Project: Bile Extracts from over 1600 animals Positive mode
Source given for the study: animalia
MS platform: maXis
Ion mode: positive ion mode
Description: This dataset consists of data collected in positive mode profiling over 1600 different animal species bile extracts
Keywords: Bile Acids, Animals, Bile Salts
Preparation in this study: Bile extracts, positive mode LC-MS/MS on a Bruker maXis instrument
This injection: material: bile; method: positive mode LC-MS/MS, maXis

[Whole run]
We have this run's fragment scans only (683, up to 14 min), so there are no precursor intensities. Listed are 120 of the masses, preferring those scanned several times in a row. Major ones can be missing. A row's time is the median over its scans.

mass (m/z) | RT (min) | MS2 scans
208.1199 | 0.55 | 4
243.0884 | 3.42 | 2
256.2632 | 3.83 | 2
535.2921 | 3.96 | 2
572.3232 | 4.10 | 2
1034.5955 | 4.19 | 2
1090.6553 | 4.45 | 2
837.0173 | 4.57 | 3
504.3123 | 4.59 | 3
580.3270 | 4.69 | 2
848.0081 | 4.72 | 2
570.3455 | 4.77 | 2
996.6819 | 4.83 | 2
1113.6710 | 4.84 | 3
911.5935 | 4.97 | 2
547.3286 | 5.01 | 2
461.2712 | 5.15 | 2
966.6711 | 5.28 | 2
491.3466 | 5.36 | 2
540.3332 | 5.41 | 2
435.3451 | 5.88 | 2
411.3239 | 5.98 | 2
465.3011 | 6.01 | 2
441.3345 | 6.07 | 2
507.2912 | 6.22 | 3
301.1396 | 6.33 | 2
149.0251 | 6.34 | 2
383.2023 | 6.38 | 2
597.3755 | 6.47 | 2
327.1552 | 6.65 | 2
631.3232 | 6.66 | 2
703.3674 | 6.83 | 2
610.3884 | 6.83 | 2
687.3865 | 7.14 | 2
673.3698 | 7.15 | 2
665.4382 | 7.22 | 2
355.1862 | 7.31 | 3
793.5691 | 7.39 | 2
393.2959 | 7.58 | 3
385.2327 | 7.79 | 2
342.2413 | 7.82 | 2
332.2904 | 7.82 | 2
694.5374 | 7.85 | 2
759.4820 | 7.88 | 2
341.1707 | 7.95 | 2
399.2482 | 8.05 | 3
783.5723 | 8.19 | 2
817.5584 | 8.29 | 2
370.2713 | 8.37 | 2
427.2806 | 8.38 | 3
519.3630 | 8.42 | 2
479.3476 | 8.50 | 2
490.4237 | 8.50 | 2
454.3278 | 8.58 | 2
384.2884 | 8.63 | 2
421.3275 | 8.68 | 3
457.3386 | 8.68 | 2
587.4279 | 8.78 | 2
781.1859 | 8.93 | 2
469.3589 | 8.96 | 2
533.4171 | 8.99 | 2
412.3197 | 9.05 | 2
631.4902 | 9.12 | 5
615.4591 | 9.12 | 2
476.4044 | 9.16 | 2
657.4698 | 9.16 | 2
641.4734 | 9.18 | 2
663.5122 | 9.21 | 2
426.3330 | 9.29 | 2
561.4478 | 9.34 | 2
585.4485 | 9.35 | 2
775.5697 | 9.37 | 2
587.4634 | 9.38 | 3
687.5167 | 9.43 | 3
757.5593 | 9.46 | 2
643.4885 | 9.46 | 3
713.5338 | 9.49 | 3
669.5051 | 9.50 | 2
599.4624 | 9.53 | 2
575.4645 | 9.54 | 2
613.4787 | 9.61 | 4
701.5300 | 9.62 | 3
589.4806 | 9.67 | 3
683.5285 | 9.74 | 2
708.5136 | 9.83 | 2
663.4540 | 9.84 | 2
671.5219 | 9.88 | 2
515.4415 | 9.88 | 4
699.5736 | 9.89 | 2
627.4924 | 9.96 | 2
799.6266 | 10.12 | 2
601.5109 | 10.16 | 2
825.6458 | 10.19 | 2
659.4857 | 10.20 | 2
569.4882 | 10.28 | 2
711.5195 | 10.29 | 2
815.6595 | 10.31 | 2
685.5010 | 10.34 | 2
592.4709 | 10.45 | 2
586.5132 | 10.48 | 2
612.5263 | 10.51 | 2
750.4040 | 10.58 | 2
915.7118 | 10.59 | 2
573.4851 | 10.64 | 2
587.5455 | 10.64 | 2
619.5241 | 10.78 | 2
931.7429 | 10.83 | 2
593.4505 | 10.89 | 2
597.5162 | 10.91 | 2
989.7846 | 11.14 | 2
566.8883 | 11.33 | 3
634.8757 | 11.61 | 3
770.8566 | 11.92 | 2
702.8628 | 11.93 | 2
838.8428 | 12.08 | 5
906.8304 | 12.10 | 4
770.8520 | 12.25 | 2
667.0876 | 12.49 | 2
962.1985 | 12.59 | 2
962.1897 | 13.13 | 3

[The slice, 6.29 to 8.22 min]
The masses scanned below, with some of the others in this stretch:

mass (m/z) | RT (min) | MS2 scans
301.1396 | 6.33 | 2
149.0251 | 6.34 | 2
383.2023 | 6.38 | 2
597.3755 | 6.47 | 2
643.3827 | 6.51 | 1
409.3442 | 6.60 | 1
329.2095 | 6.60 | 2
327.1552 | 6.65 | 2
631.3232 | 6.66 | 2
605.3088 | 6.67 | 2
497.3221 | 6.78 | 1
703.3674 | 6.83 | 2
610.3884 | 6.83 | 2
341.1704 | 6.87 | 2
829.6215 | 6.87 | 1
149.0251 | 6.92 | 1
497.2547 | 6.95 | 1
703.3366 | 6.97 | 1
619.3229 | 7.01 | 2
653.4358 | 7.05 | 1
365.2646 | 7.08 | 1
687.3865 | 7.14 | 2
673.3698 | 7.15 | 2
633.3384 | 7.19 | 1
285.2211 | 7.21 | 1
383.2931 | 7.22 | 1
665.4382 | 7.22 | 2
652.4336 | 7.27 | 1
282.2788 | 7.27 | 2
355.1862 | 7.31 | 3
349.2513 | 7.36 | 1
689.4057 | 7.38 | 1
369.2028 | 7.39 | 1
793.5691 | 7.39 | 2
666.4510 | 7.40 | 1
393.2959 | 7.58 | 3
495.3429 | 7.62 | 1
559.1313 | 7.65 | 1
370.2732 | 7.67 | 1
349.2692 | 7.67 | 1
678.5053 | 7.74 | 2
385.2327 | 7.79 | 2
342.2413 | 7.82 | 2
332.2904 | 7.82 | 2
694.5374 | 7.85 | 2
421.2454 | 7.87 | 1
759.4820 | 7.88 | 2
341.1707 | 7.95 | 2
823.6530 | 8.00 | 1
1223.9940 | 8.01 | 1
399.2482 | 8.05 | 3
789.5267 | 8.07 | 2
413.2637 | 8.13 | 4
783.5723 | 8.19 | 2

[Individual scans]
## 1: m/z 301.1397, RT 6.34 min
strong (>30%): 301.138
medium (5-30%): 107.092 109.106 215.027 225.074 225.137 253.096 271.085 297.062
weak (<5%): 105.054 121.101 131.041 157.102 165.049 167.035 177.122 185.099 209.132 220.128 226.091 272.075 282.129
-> Best ion formula, uncertain: C16H22NaO4+. A better scan would help confirm this.

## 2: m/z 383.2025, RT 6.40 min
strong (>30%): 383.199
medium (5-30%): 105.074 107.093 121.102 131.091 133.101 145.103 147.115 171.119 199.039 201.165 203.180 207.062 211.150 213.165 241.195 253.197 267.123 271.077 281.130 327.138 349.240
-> Neutral losses: C4H8 to 327.138. Fragments with one fitting formula: 133.101 C10H13+, 121.102 C9H13+. No confident formula. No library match.

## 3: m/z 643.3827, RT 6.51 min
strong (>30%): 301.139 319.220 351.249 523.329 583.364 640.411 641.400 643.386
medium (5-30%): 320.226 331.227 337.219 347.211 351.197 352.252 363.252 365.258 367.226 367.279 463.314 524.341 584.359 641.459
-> Best ion formula, uncertain: C35H56NaO9+. Another ion of the same compound would help confirm this. Estimated probability 0.80.
Annotated peaks: m/z 301.139 C16H22NaO4+ | m/z 351.197 C23H27O3+ | m/z 367.279 C20H40NaO4+ | m/z 463.314 C29H44NaO3+ | m/z 523.329 C29H47O8+ | m/z 643.386 C35H56NaO9+ precursor

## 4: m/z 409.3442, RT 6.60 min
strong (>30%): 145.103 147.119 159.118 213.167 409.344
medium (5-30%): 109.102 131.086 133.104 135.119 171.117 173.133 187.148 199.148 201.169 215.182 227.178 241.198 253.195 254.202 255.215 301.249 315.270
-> Fragments with one fitting formula: 171.117 C13H15+, 109.102 C8H13+. No confident formula. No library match.

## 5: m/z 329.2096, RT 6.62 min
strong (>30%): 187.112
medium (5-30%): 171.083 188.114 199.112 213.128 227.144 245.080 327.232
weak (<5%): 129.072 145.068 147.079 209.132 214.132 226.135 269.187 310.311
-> [M+H]+ of C21H28O3; best candidate, uncertain: methyl 7-oxodehydroabietate, COC(=O)C1(C)CCCC2(C)c3ccc(C(C)C)cc3C(=O)CC12. Estimated probability 0.52. Class: Prenol lipids.
Annotated peaks: m/z 187.112 C13H15O+ | m/z 199.112 C14H15O+ | m/z 209.132 C16H17+ | m/z 213.128 C15H17O+ | m/z 227.144 C16H19O+ | m/z 269.187 C19H25O+ (C2H4O2 lost)
Chance of each structure for C21H28O3 [M+H]+: methyl 7-oxodehydroabietate, COC(=O)C1(C)CCCC2(C)c3ccc(C(C)C)cc3C(=O)CC12 (0.52) | Cc1c(C(C)C)ccc2c1C(=O)CC1C(C)(C(=O)O)CCCC21C (0.04) | not listed (0.44)

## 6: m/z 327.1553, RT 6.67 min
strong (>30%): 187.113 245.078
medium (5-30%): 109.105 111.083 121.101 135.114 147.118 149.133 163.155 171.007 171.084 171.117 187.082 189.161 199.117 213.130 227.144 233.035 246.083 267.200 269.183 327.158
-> Fragments with one fitting formula: 171.117 C13H15+, 163.155 C6H19N4O+, 149.133 C11H17+. No confident formula. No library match.

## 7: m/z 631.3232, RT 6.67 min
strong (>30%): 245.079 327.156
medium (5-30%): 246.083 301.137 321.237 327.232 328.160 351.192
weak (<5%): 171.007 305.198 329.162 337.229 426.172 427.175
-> Composition C36H48NaO8+; not identified further. Estimated probability 0.98. Class: Benzene and substituted derivatives.
Annotated peaks: m/z 305.198 C15H29O6+ | m/z 321.237 C18H34NaO3+

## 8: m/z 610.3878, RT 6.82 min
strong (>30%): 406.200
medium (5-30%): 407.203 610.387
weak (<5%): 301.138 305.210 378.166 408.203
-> Best ion formula, uncertain: C30H59NO9P+. The selected precursor is its M+2 isotope peak. Estimated probability 0.52.

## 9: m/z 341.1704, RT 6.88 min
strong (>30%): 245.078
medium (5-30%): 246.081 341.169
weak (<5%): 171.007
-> Tentatively CCCCOC(=O)c1ccccc1C(=O)OC1(C)CCCCC1 or a related isomer (C19H26O4, [M+Na]+). Estimated probability 0.50.
Chance of each structure for C19H26O4 [M+Na]+: CCCCOC(=O)c1ccccc1C(=O)OC1(C)CCCCC1 (0.42) | CC(C)COC(=O)c1ccccc1C(=O)OC1(C)CCCCC1 (0.11) | CCCCOC(=O)c1ccccc1C(=O)OC(C)C1CCCC1 (0.07) | not listed (0.40)

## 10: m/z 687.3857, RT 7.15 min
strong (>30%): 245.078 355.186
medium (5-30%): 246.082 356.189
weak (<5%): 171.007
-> Composition C40H56NaO8+; not identified further. Estimated probability 0.97. Class: Benzene and substituted derivatives.
Annotated peaks: m/z 355.186 C20H28NaO4+

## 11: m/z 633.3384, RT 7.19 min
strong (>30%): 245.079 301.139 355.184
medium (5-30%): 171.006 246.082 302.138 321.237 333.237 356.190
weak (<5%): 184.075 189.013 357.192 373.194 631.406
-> Best ion formula, uncertain: C36H50NaO8+. Estimated probability 0.53.
Annotated peaks: m/z 301.139 C16H22NaO4+ | m/z 321.237 C18H34NaO3+ | m/z 333.237 C19H34NaO3+ | m/z 355.184 C20H28NaO4+

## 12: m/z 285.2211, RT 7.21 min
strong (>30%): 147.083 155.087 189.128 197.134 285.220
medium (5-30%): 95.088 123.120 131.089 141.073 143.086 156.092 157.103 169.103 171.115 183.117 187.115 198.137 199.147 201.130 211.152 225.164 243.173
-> Composition C20H29O+; not identified further. Estimated probability 0.93.
Annotated peaks: m/z 143.086 C11H11+ | m/z 155.087 C12H11+ | m/z 171.115 C13H15+ | m/z 183.117 C14H15+ | m/z 189.128 C13H17O+ (C7H12 lost) | m/z 197.134 C15H17+ (C5H12O lost) | m/z 199.147 C15H19+ (C5H10O lost) | m/z 225.164 C17H21+ (C3H8O lost) | m/z 243.173 C17H23O+ (C3H6 lost) | m/z 285.220 C20H29O+ precursor

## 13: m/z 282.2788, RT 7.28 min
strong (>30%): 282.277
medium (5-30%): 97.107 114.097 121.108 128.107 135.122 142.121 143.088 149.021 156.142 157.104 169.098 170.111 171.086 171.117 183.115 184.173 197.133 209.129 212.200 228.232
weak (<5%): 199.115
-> Best ion formula, uncertain: C18H36NO+.

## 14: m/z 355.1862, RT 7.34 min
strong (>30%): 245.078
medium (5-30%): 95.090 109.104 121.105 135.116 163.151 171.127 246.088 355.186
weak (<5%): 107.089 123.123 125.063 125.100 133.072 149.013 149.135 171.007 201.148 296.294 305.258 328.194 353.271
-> Best ion formula, uncertain: C20H28NaO4+. This spectrum alone may not be enough to confirm it. Estimated probability 0.54.
Annotated peaks: m/z 135.116 C10H15+ | m/z 245.078 C12H14NaO4+ | m/z 355.186 C20H28NaO4+ precursor

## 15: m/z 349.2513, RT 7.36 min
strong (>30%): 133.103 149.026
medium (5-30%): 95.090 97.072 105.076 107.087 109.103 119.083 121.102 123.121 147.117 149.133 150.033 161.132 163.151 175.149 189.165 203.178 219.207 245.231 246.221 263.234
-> Fragments with one fitting formula: 161.132 C12H17+, 149.133 C11H17+, 147.117 C11H15+, 121.102 C9H13+. No confident formula. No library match.

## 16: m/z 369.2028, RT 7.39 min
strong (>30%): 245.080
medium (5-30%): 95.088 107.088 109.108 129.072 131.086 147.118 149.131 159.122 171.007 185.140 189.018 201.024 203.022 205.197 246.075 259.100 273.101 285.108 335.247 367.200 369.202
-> Best ion formula, uncertain: C21H30NaO4+.

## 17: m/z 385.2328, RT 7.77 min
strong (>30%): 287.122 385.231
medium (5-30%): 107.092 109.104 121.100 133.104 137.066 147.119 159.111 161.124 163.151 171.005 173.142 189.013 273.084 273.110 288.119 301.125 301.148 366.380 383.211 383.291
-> Composition C22H34NaO4+; not identified further. Another ion of the same compound would help confirm this.

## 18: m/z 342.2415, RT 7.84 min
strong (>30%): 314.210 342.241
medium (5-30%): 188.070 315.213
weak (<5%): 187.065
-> Ion C22H32NO2+, likely [M+H]+ of C22H31NO2; structure open. Estimated probability 0.79.
Annotated peaks: m/z 188.070 C11H10NO2+ | m/z 314.210 C20H28NO2+ (C2H4 lost) | m/z 342.241 C22H32NO2+ precursor
Chance of each structure for C22H31NO2 [M+H]+: CCCCCCCCCCc1cc(C(=O)OCC)c2ccccc2n1 (in silico) (0.18) | not listed (0.82)

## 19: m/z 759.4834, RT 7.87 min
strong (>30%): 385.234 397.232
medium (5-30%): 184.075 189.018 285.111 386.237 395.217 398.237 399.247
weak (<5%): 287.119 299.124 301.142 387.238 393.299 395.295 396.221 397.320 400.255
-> Best ion formula, uncertain: C39H74KN2NaO6P+. Another ion of the same compound would help confirm this.

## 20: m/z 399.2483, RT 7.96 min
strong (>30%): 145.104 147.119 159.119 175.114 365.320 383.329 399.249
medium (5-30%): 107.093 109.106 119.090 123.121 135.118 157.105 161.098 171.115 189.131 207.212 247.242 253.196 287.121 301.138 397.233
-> Composition C18H40O7P+; not identified further. A better scan would help confirm this. Some main peaks are unassigned, so the spectrum may be mixed.

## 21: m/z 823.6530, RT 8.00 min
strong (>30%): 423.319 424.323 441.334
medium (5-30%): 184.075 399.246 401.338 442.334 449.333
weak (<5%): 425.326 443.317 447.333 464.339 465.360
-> Composition C54H88NaO4+; not identified further. Estimated probability 0.94. Class: Steroids and steroid derivatives.
Annotated peaks: m/z 423.319 C27H44NaO2+

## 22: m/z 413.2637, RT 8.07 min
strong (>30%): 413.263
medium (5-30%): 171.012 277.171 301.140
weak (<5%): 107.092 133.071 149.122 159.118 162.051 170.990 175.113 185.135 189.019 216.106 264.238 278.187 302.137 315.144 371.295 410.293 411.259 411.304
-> Tentatively Dioctyl Phthalate, CCCCCCCCOC(=O)c1ccccc1C(=O)OCCCCCCCC or a related isomer (C24H38O4, [M+Na]+).

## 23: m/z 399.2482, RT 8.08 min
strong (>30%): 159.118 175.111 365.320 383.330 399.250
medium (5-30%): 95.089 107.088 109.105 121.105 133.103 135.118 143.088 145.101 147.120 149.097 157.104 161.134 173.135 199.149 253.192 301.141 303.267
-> Best ion formula, uncertain: C18H40O7P+. A better scan would help confirm this. Some main peaks are unassigned, so the spectrum may be mixed.

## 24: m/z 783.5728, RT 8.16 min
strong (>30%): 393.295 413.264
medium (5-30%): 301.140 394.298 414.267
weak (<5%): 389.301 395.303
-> Best ion formula, uncertain: C44H81NO8P+. The selected precursor is its M+1 isotope peak.

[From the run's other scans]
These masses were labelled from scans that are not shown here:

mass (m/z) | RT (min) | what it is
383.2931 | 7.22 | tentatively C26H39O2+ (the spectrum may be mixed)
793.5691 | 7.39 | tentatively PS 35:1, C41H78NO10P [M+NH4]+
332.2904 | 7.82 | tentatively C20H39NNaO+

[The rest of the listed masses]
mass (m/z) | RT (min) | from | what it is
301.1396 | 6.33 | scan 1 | tentatively C16H22NaO4+
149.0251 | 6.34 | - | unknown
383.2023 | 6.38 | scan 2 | unknown
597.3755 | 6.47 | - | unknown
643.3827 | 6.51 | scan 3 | tentatively C35H56NaO9+
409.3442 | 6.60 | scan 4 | unknown
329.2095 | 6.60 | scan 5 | tentatively methyl 7-oxodehydroabietate, C21H28O3 [M+H]+
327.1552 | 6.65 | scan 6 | unknown
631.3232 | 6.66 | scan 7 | C36H48NaO8+
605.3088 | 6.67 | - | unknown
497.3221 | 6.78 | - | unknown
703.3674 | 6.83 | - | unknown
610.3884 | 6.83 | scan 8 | perhaps an isotope peak of C30H59NO9P+
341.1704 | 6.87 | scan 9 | tentatively CCCCOC(=O)c1ccccc1C(=O)OC1(C)CCCCC1 or an isomer, C19H26O4 [M+Na]+
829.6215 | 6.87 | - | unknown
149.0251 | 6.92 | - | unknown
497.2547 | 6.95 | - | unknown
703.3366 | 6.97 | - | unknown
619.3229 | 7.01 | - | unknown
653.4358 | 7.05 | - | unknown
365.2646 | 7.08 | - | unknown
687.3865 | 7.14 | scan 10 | C40H56NaO8+
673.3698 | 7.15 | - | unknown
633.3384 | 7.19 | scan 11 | tentatively C36H50NaO8+
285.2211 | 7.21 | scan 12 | C20H29O+
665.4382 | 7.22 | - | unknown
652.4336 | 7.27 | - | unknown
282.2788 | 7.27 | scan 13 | tentatively C18H36NO+
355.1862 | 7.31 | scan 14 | tentatively C20H28NaO4+
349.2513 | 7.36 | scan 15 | unknown
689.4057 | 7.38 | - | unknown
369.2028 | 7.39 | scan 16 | tentatively C21H30NaO4+
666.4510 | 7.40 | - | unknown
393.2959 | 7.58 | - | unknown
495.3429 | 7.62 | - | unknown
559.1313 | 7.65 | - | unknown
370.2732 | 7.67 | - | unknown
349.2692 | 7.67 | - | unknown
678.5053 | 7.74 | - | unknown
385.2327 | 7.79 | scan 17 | probably C22H34NaO4+
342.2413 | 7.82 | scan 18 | probably C22H31NO2 [M+H]+
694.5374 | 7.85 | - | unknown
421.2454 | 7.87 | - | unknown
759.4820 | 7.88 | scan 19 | tentatively C39H74KN2NaO6P+
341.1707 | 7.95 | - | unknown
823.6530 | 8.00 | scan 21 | C54H88NaO4+
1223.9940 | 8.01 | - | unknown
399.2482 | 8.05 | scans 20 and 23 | probably C18H40O7P+ (the spectrum may be mixed)
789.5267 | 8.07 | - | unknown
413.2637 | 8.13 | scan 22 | tentatively Dioctyl Phthalate or an isomer, C24H38O4 [M+Na]+, usually a lab contaminant
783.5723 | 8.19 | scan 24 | perhaps an isotope peak of C44H81NO8P+